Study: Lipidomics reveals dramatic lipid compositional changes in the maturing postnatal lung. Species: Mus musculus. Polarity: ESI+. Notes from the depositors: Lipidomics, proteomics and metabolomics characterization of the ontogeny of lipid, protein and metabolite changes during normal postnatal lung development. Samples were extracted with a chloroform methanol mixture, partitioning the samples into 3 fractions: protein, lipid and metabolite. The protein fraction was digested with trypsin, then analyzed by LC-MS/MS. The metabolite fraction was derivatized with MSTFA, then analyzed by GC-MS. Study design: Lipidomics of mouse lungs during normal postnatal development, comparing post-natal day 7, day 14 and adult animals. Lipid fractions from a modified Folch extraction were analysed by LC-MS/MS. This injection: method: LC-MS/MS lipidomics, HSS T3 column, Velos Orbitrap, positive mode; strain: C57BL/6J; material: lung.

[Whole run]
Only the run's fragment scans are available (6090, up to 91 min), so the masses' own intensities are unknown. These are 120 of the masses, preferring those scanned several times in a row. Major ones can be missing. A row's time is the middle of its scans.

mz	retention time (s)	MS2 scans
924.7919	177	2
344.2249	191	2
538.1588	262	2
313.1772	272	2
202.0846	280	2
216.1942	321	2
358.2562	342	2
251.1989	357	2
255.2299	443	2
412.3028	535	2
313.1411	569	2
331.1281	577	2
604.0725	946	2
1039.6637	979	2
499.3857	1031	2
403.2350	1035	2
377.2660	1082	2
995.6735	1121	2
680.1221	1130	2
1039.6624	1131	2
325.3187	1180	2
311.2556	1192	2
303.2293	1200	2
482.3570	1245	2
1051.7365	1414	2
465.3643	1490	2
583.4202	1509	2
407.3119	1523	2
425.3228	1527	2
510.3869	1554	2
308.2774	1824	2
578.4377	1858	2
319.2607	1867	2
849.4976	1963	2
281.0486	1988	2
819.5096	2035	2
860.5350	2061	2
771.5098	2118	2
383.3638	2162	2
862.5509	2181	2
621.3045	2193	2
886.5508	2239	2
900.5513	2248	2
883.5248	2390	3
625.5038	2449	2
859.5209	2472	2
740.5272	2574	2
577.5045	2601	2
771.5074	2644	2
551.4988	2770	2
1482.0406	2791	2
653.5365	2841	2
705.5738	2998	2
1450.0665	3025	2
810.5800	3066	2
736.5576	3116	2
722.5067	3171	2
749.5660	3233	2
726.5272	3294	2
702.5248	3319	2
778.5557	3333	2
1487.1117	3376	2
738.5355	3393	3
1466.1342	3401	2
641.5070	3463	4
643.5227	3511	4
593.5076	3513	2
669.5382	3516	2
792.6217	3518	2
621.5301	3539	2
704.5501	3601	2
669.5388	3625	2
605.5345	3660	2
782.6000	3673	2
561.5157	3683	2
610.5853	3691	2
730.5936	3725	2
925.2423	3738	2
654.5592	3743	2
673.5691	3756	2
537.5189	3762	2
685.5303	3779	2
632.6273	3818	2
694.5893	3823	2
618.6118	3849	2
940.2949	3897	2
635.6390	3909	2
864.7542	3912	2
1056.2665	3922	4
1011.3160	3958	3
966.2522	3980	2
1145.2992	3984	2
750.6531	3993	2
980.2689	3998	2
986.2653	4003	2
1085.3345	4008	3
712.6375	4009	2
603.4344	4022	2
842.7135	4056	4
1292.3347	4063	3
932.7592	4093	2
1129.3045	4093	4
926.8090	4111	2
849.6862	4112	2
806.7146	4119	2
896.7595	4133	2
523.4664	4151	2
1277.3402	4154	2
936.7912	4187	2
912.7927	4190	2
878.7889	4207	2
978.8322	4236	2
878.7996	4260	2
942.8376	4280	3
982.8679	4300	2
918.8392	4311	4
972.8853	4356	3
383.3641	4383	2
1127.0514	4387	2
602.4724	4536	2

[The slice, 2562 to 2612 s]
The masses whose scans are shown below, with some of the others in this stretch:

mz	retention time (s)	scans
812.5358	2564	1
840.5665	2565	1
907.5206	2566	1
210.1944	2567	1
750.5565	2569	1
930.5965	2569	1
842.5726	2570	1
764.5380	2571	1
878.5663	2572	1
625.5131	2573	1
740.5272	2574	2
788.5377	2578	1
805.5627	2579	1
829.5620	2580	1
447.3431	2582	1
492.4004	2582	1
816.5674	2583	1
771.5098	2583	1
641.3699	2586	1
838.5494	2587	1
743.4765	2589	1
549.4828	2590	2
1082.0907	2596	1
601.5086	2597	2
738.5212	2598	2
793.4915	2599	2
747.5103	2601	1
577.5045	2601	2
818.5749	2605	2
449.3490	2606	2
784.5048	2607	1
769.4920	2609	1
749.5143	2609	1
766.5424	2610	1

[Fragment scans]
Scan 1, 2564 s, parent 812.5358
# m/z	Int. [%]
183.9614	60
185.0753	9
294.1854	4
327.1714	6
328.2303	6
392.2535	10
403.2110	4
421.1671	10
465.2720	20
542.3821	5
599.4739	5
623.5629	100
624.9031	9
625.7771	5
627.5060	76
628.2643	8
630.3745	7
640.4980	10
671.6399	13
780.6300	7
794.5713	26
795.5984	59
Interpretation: Best ion formula, uncertain: C44H79NO10P+. This scan alone may not settle the call.
Peaks:
- 327.1714 = C24H23O+
- 392.2535 = C19H39NO5P+
- 465.2720 = C26H42O5P+
- 542.3821 = C33H52NO5+
- 599.4739 = C35H68O5P+
- 627.5060 = C37H72O5P+
- 630.3745 = C32H57NO9P+

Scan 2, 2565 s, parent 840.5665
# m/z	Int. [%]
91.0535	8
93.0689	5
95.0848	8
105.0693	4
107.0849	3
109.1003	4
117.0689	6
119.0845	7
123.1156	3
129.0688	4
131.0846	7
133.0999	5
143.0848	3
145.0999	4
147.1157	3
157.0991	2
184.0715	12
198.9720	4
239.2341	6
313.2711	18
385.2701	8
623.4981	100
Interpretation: Likely formula C46H82NO10P ([M+H]+, ion C46H83NO10P+).
Peaks:
- 91.0535 = C7H7+
- 93.0689 = C7H9+
- 95.0848 = C7H11+
- 105.0693 = C8H9+
- 109.1003 = C8H13+
- 117.0689 = C9H9+
- 119.0845 = C9H11+
- 131.0846 = C10H11+
- 133.0999 = C10H13+
- 145.0999 = C11H13+
- 184.0715 = C5H15NO4P+
- 313.2711 = C19H37O3+

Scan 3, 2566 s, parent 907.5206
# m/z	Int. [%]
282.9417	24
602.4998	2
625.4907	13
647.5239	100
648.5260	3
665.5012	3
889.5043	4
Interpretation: Likely formula C47H81O13P ([M+Na]+, ion C47H81NaO13P+). Class: Glycerophospholipids. This scan alone may not settle the call.

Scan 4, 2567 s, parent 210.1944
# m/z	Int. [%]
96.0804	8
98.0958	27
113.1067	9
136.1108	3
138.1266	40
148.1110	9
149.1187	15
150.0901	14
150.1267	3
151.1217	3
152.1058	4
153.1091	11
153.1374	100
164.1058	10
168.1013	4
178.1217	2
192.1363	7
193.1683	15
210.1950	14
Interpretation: Likely formula C12H23N3 ([M+H]+, ion C12H24N3+).
Peaks:
- 96.0804 = C6H10N+
- 98.0958 = C6H12N+
- 113.1067 = C6H13N2+ loss of C6H11N
- 138.1266 = C9H16N+ loss of C3H8N2
- 149.1187 = C10H15N+•
- 153.1374 = C9H17N2+ loss of C3H7N
- 193.1683 = C12H21N2+ loss of NH3
- 210.1950 = precursor

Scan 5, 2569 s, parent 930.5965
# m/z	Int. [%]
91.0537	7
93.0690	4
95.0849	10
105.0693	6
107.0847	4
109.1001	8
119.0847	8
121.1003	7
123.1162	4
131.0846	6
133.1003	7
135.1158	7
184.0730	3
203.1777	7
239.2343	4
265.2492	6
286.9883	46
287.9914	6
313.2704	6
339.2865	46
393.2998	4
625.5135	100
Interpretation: Tentatively the lipid PI 40:5 (C49H85O13P, [M+NH4]+).
Peaks:
- 91.0537 = C7H7+
- 95.0849 = C7H11+
- 105.0693 = C8H9+
- 107.0847 = C8H11+
- 109.1001 = C8H13+
- 119.0847 = C9H11+
- 121.1003 = C9H13+
- 123.1162 = C9H15+
- 131.0846 = C10H11+
- 133.1003 = C10H13+
- 135.1158 = C10H15+
- 203.1777 = C15H23+
- 313.2704 = C19H37O3+
- 339.2865 = C21H39O3+

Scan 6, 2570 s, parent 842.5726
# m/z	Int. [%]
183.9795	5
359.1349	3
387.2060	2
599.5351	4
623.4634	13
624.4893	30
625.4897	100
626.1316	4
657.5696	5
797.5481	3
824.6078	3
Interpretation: Tentatively the lipid PS 40:4 (C46H82NO10P, [M+H]+). What was isolated is the M+2 isotope of that ion.

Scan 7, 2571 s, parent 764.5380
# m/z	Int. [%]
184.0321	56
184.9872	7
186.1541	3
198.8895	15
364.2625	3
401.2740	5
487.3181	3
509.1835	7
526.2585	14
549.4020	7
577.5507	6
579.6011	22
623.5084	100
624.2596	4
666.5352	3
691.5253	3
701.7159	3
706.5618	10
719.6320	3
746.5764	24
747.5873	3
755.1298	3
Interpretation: Best ion formula, uncertain: C40H79NO10P+.
Peaks:
- 577.5507 = C38H73O3+
- 579.6011 = C39H79O2+
- 623.5084 = C37H69NO6+•

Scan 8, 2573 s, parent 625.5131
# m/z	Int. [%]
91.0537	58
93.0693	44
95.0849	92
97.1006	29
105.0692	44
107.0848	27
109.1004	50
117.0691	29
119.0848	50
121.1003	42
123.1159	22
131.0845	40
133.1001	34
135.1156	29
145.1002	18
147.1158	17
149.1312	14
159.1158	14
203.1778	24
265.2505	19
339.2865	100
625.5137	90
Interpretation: The ion is C41H69O4+. Class: Glycerolipids.
Peaks:
- 91.0537 = C7H7+
- 93.0693 = C7H9+
- 95.0849 = C7H11+
- 97.1006 = C7H13+
- 105.0692 = C8H9+
- 107.0848 = C8H11+
- 109.1004 = C8H13+
- 117.0691 = C9H9+
- 119.0848 = C9H11+
- 121.1003 = C9H13+
- 123.1159 = C9H15+
- 131.0845 = C10H11+
- 133.1001 = C10H13+
- 135.1156 = C10H15+
- 145.1002 = C11H13+
- 147.1158 = C11H15+
- 149.1312 = C11H17+
- 159.1158 = C12H15+
- 203.1778 = C15H23+
- 265.2505 = C18H33O+
- 339.2865 = C21H39O3+
- 625.5137 = precursor

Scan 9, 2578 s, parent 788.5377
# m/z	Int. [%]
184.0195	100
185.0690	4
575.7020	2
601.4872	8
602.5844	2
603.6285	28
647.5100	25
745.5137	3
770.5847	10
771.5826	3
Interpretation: Best ion formula, uncertain: C42H79NO10P+.

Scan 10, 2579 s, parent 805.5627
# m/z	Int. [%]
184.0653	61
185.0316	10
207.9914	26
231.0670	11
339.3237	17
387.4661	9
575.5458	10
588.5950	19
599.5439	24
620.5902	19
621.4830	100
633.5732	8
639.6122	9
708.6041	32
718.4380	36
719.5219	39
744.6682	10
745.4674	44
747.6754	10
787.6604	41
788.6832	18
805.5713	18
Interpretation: Tentatively the lipid PS 36:2 (C42H78NO10P, [M+NH4]+).

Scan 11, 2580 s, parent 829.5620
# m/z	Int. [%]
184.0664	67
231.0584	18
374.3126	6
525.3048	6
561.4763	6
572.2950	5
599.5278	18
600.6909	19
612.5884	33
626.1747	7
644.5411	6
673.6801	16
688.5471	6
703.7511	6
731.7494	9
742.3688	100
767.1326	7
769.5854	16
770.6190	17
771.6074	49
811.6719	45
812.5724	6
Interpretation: Best ion formula, uncertain: C44H82N2O10P+. Some main peaks are unassigned, so the spectrum may be mixed.

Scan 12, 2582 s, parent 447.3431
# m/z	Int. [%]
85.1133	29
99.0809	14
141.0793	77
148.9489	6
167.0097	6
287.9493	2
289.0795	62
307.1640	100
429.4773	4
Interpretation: Best ion formula, uncertain: C28H47O4+. This scan alone may not settle the call. Some main peaks are unassigned, so the spectrum may be mixed.

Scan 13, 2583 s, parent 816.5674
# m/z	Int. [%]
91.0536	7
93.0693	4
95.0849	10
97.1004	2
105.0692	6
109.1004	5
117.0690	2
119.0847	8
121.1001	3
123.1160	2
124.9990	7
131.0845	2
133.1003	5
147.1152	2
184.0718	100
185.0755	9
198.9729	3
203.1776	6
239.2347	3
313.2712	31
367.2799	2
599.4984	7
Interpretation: Tentatively the lipid PC 36:3;O2 (C44H82NO10P, [M+H]+). This scan alone may not settle the call.
Peaks:
- 91.0536 = C7H7+
- 93.0693 = C7H9+
- 95.0849 = C7H11+
- 105.0692 = C8H9+
- 109.1004 = C8H13+
- 119.0847 = C9H11+
- 124.9990 = C2H6O4P+
- 133.1003 = C10H13+
- 184.0718 = C5H15NO4P+
- 203.1776 = C15H23+
- 313.2712 = C19H37O3+
- 599.4984 = C39H67O4+

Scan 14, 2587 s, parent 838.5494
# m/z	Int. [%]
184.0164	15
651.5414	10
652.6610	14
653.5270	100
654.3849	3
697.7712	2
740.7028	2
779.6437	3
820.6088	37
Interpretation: Likely the lipid PC 36:3;O2 (C44H82NO10P, [M+Na]+). Another ion of the same compound would help confirm this.
Peaks:
- 653.5270 = C37H74NaO7+

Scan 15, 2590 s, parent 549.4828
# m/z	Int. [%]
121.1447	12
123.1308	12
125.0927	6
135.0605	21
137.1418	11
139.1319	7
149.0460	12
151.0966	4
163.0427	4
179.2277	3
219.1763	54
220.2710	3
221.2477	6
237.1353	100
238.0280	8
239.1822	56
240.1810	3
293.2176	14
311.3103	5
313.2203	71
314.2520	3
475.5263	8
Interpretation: The ion is C35H65O4+. This scan alone may not settle the call.

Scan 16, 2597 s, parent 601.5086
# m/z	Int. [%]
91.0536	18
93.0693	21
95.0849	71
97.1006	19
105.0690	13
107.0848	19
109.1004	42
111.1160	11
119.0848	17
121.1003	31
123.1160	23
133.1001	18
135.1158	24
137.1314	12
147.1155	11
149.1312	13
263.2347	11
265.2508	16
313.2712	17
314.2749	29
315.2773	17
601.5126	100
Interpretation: By mass alone: 149.1312 C11H17+, 147.1155 C11H15+, 137.1314 C10H17+, 135.1158 C10H15+, 133.1001 C10H13+, 123.1160 C9H15+, 121.1003 C9H13+, 119.0848 C9H11+, 111.1160 C8H15+, 109.1004 C8H13+, 107.0848 C8H11+, 105.0690 C8H9+, 97.1006 C7H13+, 95.0849 C7H11+, 93.0693 C7H9+, 91.0536 C7H7+. Tentative formulas, best first: C34H69N2O6+ 0.49. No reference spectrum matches.

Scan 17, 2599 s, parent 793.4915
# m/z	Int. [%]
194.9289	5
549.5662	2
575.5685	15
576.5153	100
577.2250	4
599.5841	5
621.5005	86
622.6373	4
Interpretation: The ion is C42H75NaO10P+. This scan alone may not settle the call.

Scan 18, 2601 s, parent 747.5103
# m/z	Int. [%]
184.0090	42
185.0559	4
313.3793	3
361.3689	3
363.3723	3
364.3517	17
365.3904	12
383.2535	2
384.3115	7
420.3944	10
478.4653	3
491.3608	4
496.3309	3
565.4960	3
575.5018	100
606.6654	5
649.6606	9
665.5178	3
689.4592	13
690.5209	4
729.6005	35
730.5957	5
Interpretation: Likely formula C40H75O10P ([M+H]+, ion C40H76O10P+).

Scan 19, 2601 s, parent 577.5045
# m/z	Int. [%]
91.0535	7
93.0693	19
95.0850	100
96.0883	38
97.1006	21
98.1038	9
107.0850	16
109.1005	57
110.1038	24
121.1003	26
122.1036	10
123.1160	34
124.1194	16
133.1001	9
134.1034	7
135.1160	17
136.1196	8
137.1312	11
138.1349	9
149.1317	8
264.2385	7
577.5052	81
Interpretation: By mass alone: 149.1317 C11H17+, 137.1312 C10H17+, 135.1160 C10H15+, 133.1001 C10H13+, 123.1160 C9H15+, 121.1003 C9H13+, 109.1005 C8H13+, 107.0850 C8H11+, 97.1006 C7H13+, 95.0850 C7H11+, 93.0693 C7H9+, 91.0535 C7H7+. No confident formula. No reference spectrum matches.

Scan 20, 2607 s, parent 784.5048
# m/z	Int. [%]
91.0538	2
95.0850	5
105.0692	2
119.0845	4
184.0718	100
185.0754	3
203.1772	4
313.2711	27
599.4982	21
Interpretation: Likely formula C42H74NO10P ([M+H]+, ion C42H75NO10P+).
Peaks:
- 95.0850 = C7H11+
- 119.0845 = C9H11+
- 184.0718 = C5H15NO4P+
- 313.2711 = C19H37O3+
- 599.4982 = C39H67O4+

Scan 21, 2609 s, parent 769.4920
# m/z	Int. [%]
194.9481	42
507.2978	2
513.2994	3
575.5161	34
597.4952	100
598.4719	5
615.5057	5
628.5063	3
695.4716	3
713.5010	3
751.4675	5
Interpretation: Best ion formula, uncertain: C40H75NaO10P+.

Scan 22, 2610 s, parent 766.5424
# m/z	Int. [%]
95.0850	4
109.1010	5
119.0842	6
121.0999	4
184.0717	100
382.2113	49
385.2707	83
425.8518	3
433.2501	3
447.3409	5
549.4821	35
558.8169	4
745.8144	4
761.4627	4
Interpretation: By mass alone: 119.0842 C9H11+, 109.1010 C8H13+. No confident formula. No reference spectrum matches.

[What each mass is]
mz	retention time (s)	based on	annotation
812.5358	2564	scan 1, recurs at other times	tentatively C44H79NO10P+ (perhaps background, or a peak's tail)
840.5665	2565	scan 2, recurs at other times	probably C46H82NO10P [M+H]+ (perhaps background, or a peak's tail)
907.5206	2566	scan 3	probably C47H81O13P [M+Na]+
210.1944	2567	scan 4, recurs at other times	probably C12H23N3 [M+H]+ (perhaps background, or a peak's tail)
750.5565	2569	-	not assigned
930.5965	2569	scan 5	tentatively PI 40:5, C49H85O13P [M+NH4]+
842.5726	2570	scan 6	perhaps an isotope peak of C46H83NO10P+
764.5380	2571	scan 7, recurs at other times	tentatively C40H79NO10P+ (perhaps background, or a peak's tail)
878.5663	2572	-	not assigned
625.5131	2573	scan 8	C41H69O4+
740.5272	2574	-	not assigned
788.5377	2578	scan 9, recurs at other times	tentatively C42H79NO10P+ (perhaps background, or a peak's tail)
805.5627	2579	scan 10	tentatively PS 36:2, C42H78NO10P [M+NH4]+
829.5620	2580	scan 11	tentatively C44H82N2O10P+ (the spectrum may be mixed)
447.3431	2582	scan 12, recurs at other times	tentatively C28H47O4+ (the spectrum may be mixed) (perhaps background, or a peak's tail)
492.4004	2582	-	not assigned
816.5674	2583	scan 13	tentatively PC 36:3;O2, C44H82NO10P [M+H]+
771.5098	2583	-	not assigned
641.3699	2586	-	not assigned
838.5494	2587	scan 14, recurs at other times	likely PC 36:3;O2, C44H82NO10P [M+Na]+ (perhaps background, or a peak's tail)
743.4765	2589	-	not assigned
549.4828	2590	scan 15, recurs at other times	probably C35H65O4+ (perhaps background, or a peak's tail)
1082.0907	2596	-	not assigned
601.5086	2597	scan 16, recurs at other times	not assigned (perhaps background, or a peak's tail)
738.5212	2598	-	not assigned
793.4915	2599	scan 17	probably C42H75NaO10P+
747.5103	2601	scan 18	probably C40H75O10P [M+H]+
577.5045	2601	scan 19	not assigned
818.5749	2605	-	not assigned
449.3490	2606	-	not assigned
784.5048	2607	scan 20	probably C42H74NO10P [M+H]+
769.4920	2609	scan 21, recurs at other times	tentatively C40H75NaO10P+ (perhaps background, or a peak's tail)
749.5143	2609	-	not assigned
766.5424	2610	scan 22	not assigned